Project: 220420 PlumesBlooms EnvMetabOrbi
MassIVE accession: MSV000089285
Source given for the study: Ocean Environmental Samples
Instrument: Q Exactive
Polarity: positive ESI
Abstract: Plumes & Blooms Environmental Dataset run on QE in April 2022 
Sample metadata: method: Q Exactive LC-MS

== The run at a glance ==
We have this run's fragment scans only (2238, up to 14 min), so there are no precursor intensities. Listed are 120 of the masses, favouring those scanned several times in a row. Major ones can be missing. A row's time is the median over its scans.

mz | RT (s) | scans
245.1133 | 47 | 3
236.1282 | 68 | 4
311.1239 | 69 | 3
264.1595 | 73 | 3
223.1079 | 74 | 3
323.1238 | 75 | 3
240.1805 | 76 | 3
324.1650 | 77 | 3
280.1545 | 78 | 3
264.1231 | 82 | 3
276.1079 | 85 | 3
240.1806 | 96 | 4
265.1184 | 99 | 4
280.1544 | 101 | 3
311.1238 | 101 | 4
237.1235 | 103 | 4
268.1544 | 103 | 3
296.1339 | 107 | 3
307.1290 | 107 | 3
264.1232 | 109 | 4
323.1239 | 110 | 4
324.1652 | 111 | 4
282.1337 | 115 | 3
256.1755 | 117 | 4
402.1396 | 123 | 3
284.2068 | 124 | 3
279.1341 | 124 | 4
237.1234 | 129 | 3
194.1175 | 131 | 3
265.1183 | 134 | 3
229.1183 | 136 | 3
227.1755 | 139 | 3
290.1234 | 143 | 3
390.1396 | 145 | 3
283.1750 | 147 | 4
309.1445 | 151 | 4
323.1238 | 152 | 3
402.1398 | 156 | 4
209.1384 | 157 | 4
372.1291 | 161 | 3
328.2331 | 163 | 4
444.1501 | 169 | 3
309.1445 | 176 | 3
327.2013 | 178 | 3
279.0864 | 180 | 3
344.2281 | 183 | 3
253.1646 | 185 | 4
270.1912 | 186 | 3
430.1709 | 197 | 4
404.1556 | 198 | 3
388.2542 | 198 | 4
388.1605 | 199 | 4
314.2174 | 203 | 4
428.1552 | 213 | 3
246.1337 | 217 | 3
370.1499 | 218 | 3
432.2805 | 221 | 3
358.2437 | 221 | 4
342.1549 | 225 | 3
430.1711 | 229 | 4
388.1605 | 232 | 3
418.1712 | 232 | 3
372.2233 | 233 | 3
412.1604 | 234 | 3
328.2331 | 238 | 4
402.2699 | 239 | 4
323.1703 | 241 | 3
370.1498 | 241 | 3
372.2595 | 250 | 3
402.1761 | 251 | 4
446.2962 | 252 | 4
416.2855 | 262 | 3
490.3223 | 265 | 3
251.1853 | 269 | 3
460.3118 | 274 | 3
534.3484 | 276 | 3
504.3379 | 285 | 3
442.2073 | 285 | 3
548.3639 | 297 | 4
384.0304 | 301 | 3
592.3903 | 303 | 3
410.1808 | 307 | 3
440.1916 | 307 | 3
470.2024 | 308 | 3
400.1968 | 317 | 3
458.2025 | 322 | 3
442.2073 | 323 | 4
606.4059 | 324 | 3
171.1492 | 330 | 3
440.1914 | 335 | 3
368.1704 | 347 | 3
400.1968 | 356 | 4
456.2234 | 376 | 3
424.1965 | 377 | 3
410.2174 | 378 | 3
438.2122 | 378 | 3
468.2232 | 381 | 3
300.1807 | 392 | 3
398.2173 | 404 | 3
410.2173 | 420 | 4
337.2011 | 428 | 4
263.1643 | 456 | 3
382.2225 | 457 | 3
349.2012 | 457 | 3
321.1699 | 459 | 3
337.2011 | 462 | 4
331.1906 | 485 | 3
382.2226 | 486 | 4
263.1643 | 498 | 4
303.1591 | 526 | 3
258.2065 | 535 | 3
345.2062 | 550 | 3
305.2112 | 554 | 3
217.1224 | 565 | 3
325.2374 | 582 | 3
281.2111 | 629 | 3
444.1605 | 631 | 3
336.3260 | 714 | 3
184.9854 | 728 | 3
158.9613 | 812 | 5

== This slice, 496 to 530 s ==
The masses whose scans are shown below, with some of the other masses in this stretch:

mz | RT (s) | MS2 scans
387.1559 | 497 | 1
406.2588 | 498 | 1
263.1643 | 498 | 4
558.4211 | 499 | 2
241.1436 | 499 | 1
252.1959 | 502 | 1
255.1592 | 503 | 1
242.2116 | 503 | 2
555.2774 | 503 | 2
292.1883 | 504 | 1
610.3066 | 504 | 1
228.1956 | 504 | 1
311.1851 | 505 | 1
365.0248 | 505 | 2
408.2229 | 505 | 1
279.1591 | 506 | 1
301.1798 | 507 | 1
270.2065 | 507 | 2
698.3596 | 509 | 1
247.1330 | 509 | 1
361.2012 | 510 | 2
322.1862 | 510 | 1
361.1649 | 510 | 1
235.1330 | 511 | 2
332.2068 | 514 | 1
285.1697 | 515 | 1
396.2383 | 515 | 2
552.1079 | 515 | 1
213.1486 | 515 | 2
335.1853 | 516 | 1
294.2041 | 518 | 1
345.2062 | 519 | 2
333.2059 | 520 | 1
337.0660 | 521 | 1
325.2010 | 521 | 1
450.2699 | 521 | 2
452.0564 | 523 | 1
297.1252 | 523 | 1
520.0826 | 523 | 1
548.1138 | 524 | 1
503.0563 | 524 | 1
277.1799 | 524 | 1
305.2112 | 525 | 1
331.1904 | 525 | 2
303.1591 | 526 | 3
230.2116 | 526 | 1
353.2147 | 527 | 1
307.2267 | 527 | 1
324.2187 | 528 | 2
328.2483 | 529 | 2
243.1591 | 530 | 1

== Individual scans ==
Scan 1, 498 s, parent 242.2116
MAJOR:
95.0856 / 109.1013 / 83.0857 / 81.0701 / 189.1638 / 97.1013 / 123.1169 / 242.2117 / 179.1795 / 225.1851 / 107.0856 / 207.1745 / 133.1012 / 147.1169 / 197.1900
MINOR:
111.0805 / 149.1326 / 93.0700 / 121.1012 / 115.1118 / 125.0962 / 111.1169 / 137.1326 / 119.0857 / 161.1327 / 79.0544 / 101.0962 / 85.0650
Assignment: Ion formula C14H28NO2+; adduct and structure open. (p = 1.00).
Peak formulas, by exact mass: 242.2117: precursor; 225.1851: C14H25O2+ loss of NH3; 207.1745: C14H23O+ loss of H2O + NH3; 197.1900: C13H25O+ loss of CH3NO; 189.1638: C14H21+ loss of 2 H2O + NH3; 179.1795: C13H23+ loss of CH5NO2; 161.1327: C12H17+; 149.1326: C11H17+; 147.1169: C11H15+; 137.1326: C10H17+; 133.1012: C10H13+; 125.0962: C8H13O+; 123.1169: C9H15+; 121.1012: C9H13+; 119.0857: C9H11+; 115.1118: C7H15O+; 111.1169: C8H15+; 111.0805: C7H11O+; 109.1013: C8H13+; 107.0856: C8H11+; 101.0962: C6H13O+; 97.1013: C7H13+; 95.0856: C7H11+; 93.0700: C7H9+; 85.0650: C5H9O+; 83.0857: C6H11+; 81.0701: C6H9+; 79.0544: C6H7+

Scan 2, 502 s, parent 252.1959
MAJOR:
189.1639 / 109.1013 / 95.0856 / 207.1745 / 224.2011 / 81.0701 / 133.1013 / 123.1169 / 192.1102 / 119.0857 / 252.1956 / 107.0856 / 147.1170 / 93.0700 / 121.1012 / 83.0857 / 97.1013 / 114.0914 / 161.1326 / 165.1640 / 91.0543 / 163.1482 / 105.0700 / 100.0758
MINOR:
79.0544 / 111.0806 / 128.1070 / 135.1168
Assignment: Ion formula C15H26NO2+; adduct and structure open. (p = 0.97).
Peak formulas, by exact mass: 252.1956: precursor; 224.2011: C14H26NO+ loss of CO; 207.1745: C14H23O+ loss of CH3NO; 189.1639: C14H21+ loss of CH5NO2; 165.1640: C12H21+ loss of C3H5NO2; 163.1482: C12H19+ loss of C3H7NO2; 161.1326: C12H17+ loss of C3H9NO2; 147.1170: C11H15+; 135.1168: C10H15+; 133.1013: C10H13+; 128.1070: C7H14NO+; 123.1169: C9H15+; 121.1012: C9H13+; 119.0857: C9H11+; 114.0914: C6H12NO+; 111.0806: C7H11O+; 109.1013: C8H13+; 107.0856: C8H11+; 105.0700: C8H9+; 100.0758: C5H10NO+; 97.1013: C7H13+; 95.0856: C7H11+; 93.0700: C7H9+; 91.0543: C7H7+; 83.0857: C6H11+; 81.0701: C6H9+; 79.0544: C6H7+

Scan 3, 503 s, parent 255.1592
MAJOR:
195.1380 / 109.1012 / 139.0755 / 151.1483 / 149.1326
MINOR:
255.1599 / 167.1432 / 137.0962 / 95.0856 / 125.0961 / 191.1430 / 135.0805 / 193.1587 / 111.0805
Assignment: Ion formula C14H23O4+; adduct and structure open. (p = 0.99).
Peak formulas, by exact mass: 255.1599: precursor; 195.1380: C12H19O2+ loss of C2H4O2; 191.1430: C13H19O+ loss of CH2O2 + H2O; 167.1432: C11H19O+ loss of C3H4O3; 151.1483: C11H19+; 149.1326: C11H17+; 139.0755: C8H11O2+; 137.0962: C9H13O+; 135.0805: C9H11O+; 125.0961: C8H13O+; 109.1012: C8H13+; 95.0856: C7H11+

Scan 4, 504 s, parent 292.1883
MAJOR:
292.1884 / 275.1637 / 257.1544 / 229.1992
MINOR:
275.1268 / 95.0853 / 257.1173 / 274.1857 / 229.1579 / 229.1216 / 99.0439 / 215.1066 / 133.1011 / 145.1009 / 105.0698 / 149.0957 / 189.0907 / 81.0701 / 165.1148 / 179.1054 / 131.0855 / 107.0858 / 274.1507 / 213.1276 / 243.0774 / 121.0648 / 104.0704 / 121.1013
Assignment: Ion formula C15H27NNaO3+; adduct and structure open. Another ion of the same compound would help confirm this.

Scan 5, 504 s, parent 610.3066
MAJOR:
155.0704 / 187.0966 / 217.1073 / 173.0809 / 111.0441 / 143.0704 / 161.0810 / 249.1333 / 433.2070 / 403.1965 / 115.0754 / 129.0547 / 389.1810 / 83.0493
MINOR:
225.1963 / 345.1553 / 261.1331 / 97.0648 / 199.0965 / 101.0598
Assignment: Likely formula C27H44O14 ([M+NH4]+, ion C27H48NO14+). (p = 0.82).
Peak formulas, by exact mass: 433.2070: C20H33O10+; 403.1965: C19H31O9+; 389.1810: C18H29O9+; 345.1553: C16H25O8+; 261.1331: C12H21O6+; 249.1333: C11H21O6+; 217.1073: C10H17O5+; 199.0965: C10H15O4+; 187.0966: C9H15O4+; 173.0809: C8H13O4+; 161.0810: C7H13O4+; 155.0704: C8H11O3+; 143.0704: C7H11O3+; 129.0547: C6H9O3+; 115.0754: C6H11O2+; 111.0441: C6H7O2+; 97.0648: C6H9O+; 83.0493: C5H7O+

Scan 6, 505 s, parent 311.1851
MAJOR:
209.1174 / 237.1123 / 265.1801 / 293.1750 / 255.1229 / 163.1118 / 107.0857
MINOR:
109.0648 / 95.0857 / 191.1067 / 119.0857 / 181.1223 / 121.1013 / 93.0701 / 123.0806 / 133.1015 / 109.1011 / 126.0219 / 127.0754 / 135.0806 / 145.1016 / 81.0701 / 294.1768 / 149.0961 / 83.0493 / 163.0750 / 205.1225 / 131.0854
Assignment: Ion formula C17H27O5+; adduct and structure open. (p = 0.99).
Peak formulas, by exact mass: 293.1750: C17H25O4+ loss of H2O; 265.1801: C16H25O3+ loss of CH2O2; 255.1229: C13H19O5+ loss of C4H8; 237.1123: C13H17O4+ loss of C4H10O; 209.1174: C12H17O3+; 205.1225: C13H17O2+; 191.1067: C12H15O2+; 181.1223: C11H17O2+; 163.1118: C11H15O+; 163.0750: C10H11O2+; 149.0961: C10H13O+; 145.1016: C11H13+; 135.0806: C9H11O+; 133.1015: C10H13+; 131.0854: C10H11+; 127.0754: C7H11O2+; 123.0806: C8H11O+; 121.1013: C9H13+; 119.0857: C9H11+; 109.1011: C8H13+; 109.0648: C7H9O+; 107.0857: C8H11+; 95.0857: C7H11+; 93.0701: C7H9+; 83.0493: C5H7O+; 81.0701: C6H9+

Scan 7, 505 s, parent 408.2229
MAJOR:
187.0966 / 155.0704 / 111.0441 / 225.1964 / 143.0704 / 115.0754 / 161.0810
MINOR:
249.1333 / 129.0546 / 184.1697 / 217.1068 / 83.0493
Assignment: Likely formula C18H30O9 ([M+NH4]+, ion C18H34NO9+). (p = 0.99). Likely class: Carboxylic acids and derivatives.
Peak formulas, by exact mass: 249.1333: C11H21O6+; 217.1068: C10H17O5+; 187.0966: C9H15O4+; 184.1697: C11H22NO+; 161.0810: C7H13O4+; 155.0704: C8H11O3+; 143.0704: C7H11O3+; 129.0546: C6H9O3+; 115.0754: C6H11O2+; 111.0441: C6H7O2+; 83.0493: C5H7O+
Possible structures for C18H30O9 [M+NH4]+ (probability): COC(=O)CCCCC(=O)OCCOCCOC(=O)CCCCC(=O)OC (in silico), p=0.16; CCCC(C(=O)OC)C(=O)OCCOCCOC(=O)C(CCC)C(=O)OC, p=0.05; COC(=O)C(C(=O)OCCOCCOC(=O)C(C(=O)OC)C(C)C)C(C)C, p=0.05; none of these, p=0.74

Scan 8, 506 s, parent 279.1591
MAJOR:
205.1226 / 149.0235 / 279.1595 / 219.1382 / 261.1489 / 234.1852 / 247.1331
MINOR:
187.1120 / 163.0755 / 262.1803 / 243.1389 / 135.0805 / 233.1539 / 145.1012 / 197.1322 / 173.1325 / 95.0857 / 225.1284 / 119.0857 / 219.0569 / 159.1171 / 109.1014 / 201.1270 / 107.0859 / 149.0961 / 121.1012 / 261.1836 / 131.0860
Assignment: Ion formula C16H23O4+; adduct and structure open. (p = 0.99).
Peak formulas, by exact mass: 279.1595: precursor; 261.1489: C16H21O3+ loss of H2O; 247.1331: C15H19O3+ loss of CH4O; 243.1389: C16H19O2+ loss of 2 H2O; 233.1539: C15H21O2+ loss of CH2O2; 225.1284: C16H17O+ loss of 3 H2O; 219.1382: C14H19O2+ loss of C2H4O2; 205.1226: C13H17O2+ loss of C3H6O2; 201.1270: C14H17O+ loss of C2H6O3; 197.1322: C15H17+; 187.1120: C13H15O+ loss of C3H8O3; 173.1325: C13H17+; 163.0755: C10H11O2+; 159.1171: C12H15+; 149.0961: C10H13O+; 149.0235: C8H5O3+; 145.1012: C11H13+; 135.0805: C9H11O+; 131.0860: C10H11+; 121.1012: C9H13+; 119.0857: C9H11+; 109.1014: C8H13+; 107.0859: C8H11+; 95.0857: C7H11+

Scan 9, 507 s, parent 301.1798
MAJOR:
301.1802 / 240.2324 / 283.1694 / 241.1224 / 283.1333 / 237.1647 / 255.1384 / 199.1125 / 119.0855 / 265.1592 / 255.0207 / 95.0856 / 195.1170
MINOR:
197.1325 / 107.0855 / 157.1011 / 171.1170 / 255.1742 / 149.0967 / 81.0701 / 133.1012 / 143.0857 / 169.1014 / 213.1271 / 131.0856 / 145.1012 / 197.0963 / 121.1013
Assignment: Ion formula C19H25O3+; adduct and structure open. (p = 1.00).
Peak formulas, by exact mass: 301.1802: precursor; 283.1694: C19H23O2+ loss of H2O; 265.1592: C19H21O+ loss of 2 H2O; 255.1742: C18H23O+ loss of CH2O2; 255.1384: C17H19O2+ loss of C2H6O; 241.1224: C16H17O2+ loss of C3H8O; 237.1647: C18H21+ loss of CH2O2 + H2O; 213.1271: C15H17O+ loss of C4H8O2; 199.1125: C14H15O+; 197.1325: C15H17+; 197.0963: C14H13O+; 195.1170: C15H15+; 171.1170: C13H15+; 169.1014: C13H13+; 157.1011: C12H13+; 149.0967: C10H13O+; 145.1012: C11H13+; 143.0857: C11H11+; 133.1012: C10H13+; 131.0856: C10H11+; 121.1013: C9H13+; 119.0855: C9H11+; 107.0855: C8H11+; 95.0856: C7H11+; 81.0701: C6H9+

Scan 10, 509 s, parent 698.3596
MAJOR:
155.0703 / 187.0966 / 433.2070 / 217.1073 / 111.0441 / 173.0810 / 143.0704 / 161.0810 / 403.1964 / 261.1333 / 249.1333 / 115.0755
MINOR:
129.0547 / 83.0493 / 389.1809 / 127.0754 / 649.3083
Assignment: Likely formula C31H52O16 ([M+NH4]+, ion C31H56NO16+). (p = 0.91). Likely class: Carboxylic acids and derivatives.
Peak formulas, by exact mass: 433.2070: C20H33O10+; 403.1964: C19H31O9+; 389.1809: C18H29O9+; 261.1333: C12H21O6+; 249.1333: C11H21O6+; 217.1073: C10H17O5+; 187.0966: C9H15O4+; 173.0810: C8H13O4+; 161.0810: C7H13O4+; 155.0703: C8H11O3+; 143.0704: C7H11O3+; 129.0547: C6H9O3+; 115.0755: C6H11O2+; 111.0441: C6H7O2+; 83.0493: C5H7O+

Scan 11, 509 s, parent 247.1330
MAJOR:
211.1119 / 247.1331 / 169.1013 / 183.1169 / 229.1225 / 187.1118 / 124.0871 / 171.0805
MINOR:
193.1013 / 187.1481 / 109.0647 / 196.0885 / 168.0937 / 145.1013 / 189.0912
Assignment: Ion formula C15H19O3+; adduct and structure open. (p = 1.00).
Peak formulas, by exact mass: 247.1331: precursor; 229.1225: C15H17O2+ loss of H2O; 211.1119: C15H15O+ loss of 2 H2O; 193.1013: C15H13+ loss of 3 H2O; 187.1118: C13H15O+ loss of C2H4O2; 183.1169: C14H15+ loss of CH2O2 + H2O; 171.0805: C12H11O+ loss of C3H8O2; 169.1013: C13H13+ loss of C2H6O3

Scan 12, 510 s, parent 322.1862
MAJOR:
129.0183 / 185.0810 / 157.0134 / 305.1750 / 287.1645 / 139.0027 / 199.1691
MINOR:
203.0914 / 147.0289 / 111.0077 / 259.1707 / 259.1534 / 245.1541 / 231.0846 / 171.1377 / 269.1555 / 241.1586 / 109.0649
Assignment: Likely formula C14H24O7 ([M+NH4]+, ion C14H28NO7+). (p = 0.95). Likely class: Carboxylic acids and derivatives.
Peak formulas, by exact mass: 203.0914: C9H15O5+; 199.1691: C12H23O2+; 157.0134: C6H5O5+; 147.0289: C5H7O5+; 129.0183: C5H5O4+; 111.0077: C5H3O3+
Possible structures for C14H24O7 [M+NH4]+ (probability): 1,3-Dibutyl citrate, CCCCOC(=O)CC(O)(CC(=O)OCCCC)C(=O)O, p=0.28; 5-butoxy-3-butoxycarbonyl-3-hydroxy-5-oxopentanoic acid, CCCCOC(=O)CC(O)(CC(=O)O)C(=O)OCCCC, p=0.09; none of these, p=0.63

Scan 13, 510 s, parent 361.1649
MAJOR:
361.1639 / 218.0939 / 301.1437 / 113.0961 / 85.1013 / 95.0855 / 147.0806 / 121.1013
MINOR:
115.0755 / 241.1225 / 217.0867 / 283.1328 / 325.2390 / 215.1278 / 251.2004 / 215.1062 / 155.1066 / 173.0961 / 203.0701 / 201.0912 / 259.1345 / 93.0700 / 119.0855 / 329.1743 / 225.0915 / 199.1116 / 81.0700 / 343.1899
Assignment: Likely formula C20H24O6 ([M+H]+, ion C20H25O6+). (p = 0.84).
Peak formulas, by exact mass: 361.1639: precursor; 301.1437: C18H21O4+ loss of C2H4O2; 283.1328: C18H19O3+ loss of C2H6O3; 241.1225: C16H17O2+; 225.0915: C15H13O2+; 218.0939: C13H14O3+•; 217.0867: C13H13O3+; 215.1278: C11H19O4+; 215.1062: C14H15O2+; 203.0701: C12H11O3+; 201.0912: C13H13O2+; 199.1116: C14H15O+; 173.0961: C12H13O+; 155.1066: C9H15O2+; 147.0806: C10H11O+; 121.1013: C9H13+; 119.0855: C9H11+; 115.0755: C6H11O2+; 113.0961: C7H13O+; 95.0855: C7H11+; 93.0700: C7H9+; 85.1013: C6H13+; 81.0700: C6H9+

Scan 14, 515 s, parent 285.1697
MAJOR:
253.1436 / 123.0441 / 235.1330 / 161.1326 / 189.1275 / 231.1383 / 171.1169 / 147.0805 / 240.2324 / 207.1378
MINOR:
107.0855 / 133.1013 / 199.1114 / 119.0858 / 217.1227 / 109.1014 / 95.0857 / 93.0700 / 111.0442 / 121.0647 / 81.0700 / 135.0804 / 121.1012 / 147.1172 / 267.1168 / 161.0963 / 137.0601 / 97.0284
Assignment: Likely formula C15H24O5 ([M+H]+, ion C15H25O5+). (p = 0.97).
Peak formulas, by exact mass: 253.1436: C14H21O4+ loss of CH4O; 235.1330: C14H19O3+; 231.1383: C15H19O2+ loss of 3 H2O; 217.1227: C14H17O2+; 207.1378: C13H19O2+ loss of C2H6O3; 199.1114: C14H15O+; 189.1275: C13H17O+; 171.1169: C13H15+; 161.1326: C12H17+; 147.1172: C11H15+; 147.0805: C10H11O+; 137.0601: C8H9O2+; 135.0804: C9H11O+; 133.1013: C10H13+; 123.0441: C7H7O2+; 121.1012: C9H13+; 121.0647: C8H9O+; 119.0858: C9H11+; 111.0442: C6H7O2+; 109.1014: C8H13+; 107.0855: C8H11+; 95.0857: C7H11+; 93.0700: C7H9+; 81.0700: C6H9+

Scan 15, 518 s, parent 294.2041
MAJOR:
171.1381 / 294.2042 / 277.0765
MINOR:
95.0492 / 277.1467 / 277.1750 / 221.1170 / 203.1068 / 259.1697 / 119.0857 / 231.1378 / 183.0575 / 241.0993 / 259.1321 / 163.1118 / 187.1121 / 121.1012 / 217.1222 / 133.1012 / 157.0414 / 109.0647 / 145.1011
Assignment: Likely formula C15H29NO3 ([M+Na]+, ion C15H29NNaO3+). Another ion of the same compound would help confirm this. (p = 0.92).
Peak formulas, by exact mass: 294.2042: precursor; 171.1381: C10H19O2+; 119.0857: C9H11+; 95.0492: C6H7O+

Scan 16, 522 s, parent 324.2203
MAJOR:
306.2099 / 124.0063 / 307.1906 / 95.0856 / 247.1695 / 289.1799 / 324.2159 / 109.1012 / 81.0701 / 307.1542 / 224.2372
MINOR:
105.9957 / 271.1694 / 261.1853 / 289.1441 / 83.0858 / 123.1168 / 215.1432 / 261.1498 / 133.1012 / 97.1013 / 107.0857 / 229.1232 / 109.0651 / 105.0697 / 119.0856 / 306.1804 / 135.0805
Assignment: Likely formula C15H33NO4S ([M+H]+, ion C15H34NO4S+). (p = 0.94). Likely class: Organic sulfonic acids and derivatives.
Peak formulas, by exact mass: 306.2099: C15H32NO3S+ loss of H2O; 224.2372: C15H30N+; 135.0805: C9H11O+; 133.1012: C10H13+; 124.0063: C2H6NO3S+; 123.1168: C9H15+; 119.0856: C9H11+; 109.1012: C8H13+; 109.0651: C7H9O+; 107.0857: C8H11+; 105.9957: C2H4NO2S+; 105.0697: C8H9+; 97.1013: C7H13+; 95.0856: C7H11+; 83.0858: C6H11+; 81.0701: C6H9+
Possible structures for C15H33NO4S [M+H]+ (probability): CCCCCCCCCCCCC(O)C(N)CS(=O)(=O)O (in silico), p=0.13; CC(C)CCCCCCCCCC(O)C(N)CS(=O)(=O)O (in silico), p=0.03; none of these, p=0.84

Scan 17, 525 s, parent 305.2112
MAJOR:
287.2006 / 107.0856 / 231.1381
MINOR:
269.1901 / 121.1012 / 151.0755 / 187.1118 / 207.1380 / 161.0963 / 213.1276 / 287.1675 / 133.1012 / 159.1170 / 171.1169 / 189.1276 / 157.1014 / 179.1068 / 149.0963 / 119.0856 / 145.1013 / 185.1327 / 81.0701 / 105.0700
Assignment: Likely formula C19H28O3 ([M+H]+, ion C19H29O3+). (p = 0.90).
Peak formulas, by exact mass: 287.2006: C19H27O2+ loss of H2O; 269.1901: C19H25O+ loss of 2 H2O; 231.1381: C15H19O2+ loss of C4H10O; 207.1380: C13H19O2+ loss of C6H10O; 189.1276: C13H17O+; 187.1118: C13H15O+; 171.1169: C13H15+; 161.0963: C11H13O+; 159.1170: C12H15+; 151.0755: C9H11O2+; 133.1012: C10H13+; 121.1012: C9H13+; 107.0856: C8H11+

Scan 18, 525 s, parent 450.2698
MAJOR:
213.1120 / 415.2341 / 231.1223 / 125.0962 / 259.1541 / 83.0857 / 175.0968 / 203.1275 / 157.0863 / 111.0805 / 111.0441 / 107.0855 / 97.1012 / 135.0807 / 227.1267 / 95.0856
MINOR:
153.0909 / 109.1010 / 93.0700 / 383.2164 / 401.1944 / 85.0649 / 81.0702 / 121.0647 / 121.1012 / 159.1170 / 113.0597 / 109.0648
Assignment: Likely formula C21H36O9 ([M+NH4]+, ion C21H40NO9+). (p = 0.97).
Peak formulas, by exact mass: 415.2341: C21H35O8+ loss of H2O + NH3; 259.1541: C13H23O5+; 231.1223: C11H19O5+; 213.1120: C11H17O4+; 203.1275: C10H19O4+; 175.0968: C8H15O4+; 159.1170: C12H15+; 157.0863: C8H13O3+; 153.0909: C9H13O2+; 135.0807: C9H11O+; 125.0962: C8H13O+; 121.1012: C9H13+; 121.0647: C8H9O+; 113.0597: C6H9O2+; 111.0805: C7H11O+; 111.0441: C6H7O2+; 109.1010: C8H13+; 109.0648: C7H9O+; 107.0855: C8H11+; 97.1012: C7H13+; 95.0856: C7H11+; 93.0700: C7H9+; 85.0649: C5H9O+; 83.0857: C6H11+; 81.0702: C6H9+

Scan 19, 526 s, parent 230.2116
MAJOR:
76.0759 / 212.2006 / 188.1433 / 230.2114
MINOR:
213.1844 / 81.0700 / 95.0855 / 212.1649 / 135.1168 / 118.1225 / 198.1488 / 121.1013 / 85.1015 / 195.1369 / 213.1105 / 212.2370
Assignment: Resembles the [M+H]+ spectrum of Lauric isopropanolamide (CCCCCCCCCCCC(=O)NCC(C)O, m/z 258.2428); the precursor differs by -C2H4. Ion C13H28NO2+, neutral C13H27NO2. The scaffold is a hypothesis.
Peak formulas, by exact mass: 230.2114: precursor; 213.1844: C13H25O2+ loss of NH3; 212.2006: C13H26NO+ loss of H2O; 95.0855: C7H11+; 85.1015: C6H13+; 81.0700: C6H9+; 76.0759: C3H10NO+

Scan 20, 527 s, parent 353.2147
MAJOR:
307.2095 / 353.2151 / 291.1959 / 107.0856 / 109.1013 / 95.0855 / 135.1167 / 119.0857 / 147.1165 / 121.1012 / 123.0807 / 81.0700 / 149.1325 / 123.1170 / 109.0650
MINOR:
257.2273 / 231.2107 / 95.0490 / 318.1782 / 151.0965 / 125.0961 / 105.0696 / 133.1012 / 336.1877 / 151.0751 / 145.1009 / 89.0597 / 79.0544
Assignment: Neutral losses: CH2O2 to 307.2095. Tentative formulas, best first: C20H33O3S+, score 0.76. Assuming C20H33O3S+: fragments: 307.2095 C19H31OS+, 291.1959 C18H27O3+, 257.2273 C19H29+, 231.2107 C17H27+, 151.0751 C9H11O2+, 149.1325 C11H17+, 147.1165 C11H15+, 145.1009 C11H13+, 135.1167 C10H15+, 133.1012 C10H13+, 125.0961 C8H13O+, 123.1170 C9H15+, 123.0807 C8H11O+, 121.1012 C9H13+, 119.0857 C9H11+, 109.1013 C8H13+, 109.0650 C7H9O+, 107.0856 C8H11+, 105.0696 C8H9+, 95.0855 C7H11+, 95.0490 C6H7O+, 81.0700 C6H9+, 79.0544 C6H7+. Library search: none.

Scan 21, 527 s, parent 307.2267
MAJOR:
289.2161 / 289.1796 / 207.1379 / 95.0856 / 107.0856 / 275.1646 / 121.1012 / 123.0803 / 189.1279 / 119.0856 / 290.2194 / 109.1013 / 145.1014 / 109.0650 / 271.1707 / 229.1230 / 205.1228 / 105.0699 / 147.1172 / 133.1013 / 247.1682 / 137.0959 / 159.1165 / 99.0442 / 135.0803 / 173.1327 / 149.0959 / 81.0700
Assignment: Ion formula C19H31O3+; adduct and structure open. (p = 1.00).
Peak formulas, by exact mass: 289.2161: C19H29O2+ loss of H2O; 207.1379: C13H19O2+; 205.1228: C13H17O2+; 189.1279: C13H17O+; 173.1327: C13H17+; 159.1165: C12H15+; 149.0959: C10H13O+; 147.1172: C11H15+; 145.1014: C11H13+; 137.0959: C9H13O+; 135.0803: C9H11O+; 133.1013: C10H13+; 123.0803: C8H11O+; 121.1012: C9H13+; 119.0856: C9H11+; 109.1013: C8H13+; 109.0650: C7H9O+; 107.0856: C8H11+; 105.0699: C8H9+; 99.0442: C5H7O2+; 95.0856: C7H11+; 81.0700: C6H9+

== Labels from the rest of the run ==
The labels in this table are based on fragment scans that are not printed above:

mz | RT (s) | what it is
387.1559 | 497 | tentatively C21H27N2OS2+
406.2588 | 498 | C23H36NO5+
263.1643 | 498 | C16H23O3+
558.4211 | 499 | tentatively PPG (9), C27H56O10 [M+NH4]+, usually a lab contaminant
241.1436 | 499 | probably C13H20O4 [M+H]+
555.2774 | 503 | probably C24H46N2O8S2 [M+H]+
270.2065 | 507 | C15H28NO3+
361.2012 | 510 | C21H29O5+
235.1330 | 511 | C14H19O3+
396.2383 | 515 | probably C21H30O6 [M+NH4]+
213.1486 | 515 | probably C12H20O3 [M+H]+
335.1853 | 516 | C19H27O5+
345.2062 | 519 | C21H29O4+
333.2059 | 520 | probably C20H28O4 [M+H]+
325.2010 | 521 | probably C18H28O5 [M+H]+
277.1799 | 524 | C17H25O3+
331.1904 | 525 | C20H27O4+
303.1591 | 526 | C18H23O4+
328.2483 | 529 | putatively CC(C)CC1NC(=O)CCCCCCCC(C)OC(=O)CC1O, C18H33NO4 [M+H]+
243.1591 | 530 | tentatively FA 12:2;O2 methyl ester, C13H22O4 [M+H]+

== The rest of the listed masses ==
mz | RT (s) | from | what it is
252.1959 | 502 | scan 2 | C15H26NO2+
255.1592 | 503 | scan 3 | C14H23O4+
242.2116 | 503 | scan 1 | C14H28NO2+
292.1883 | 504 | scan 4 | probably C15H27NNaO3+
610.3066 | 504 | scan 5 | probably C27H44O14 [M+NH4]+
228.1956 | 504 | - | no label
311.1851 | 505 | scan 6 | C17H27O5+
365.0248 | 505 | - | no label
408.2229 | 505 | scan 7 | probably C18H30O9 [M+NH4]+
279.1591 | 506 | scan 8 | C16H23O4+
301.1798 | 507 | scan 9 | C19H25O3+
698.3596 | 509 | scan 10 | probably C31H52O16 [M+NH4]+
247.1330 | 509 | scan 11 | C15H19O3+
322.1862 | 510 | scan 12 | probably C14H24O7 [M+NH4]+
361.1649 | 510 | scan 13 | probably C20H24O6 [M+H]+
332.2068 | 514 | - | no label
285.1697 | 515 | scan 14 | probably C15H24O5 [M+H]+
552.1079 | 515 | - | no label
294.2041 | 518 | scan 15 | probably C15H29NO3 [M+Na]+
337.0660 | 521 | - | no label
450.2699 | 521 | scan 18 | probably C21H36O9 [M+NH4]+
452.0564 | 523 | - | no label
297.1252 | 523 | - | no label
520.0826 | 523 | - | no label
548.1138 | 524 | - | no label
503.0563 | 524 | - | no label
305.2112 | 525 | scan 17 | probably C19H28O3 [M+H]+
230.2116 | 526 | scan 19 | probably C13H27NO2 [M+H]+
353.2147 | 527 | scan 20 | no label
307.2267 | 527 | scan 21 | C19H31O3+
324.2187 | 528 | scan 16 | probably C15H33NO4S [M+H]+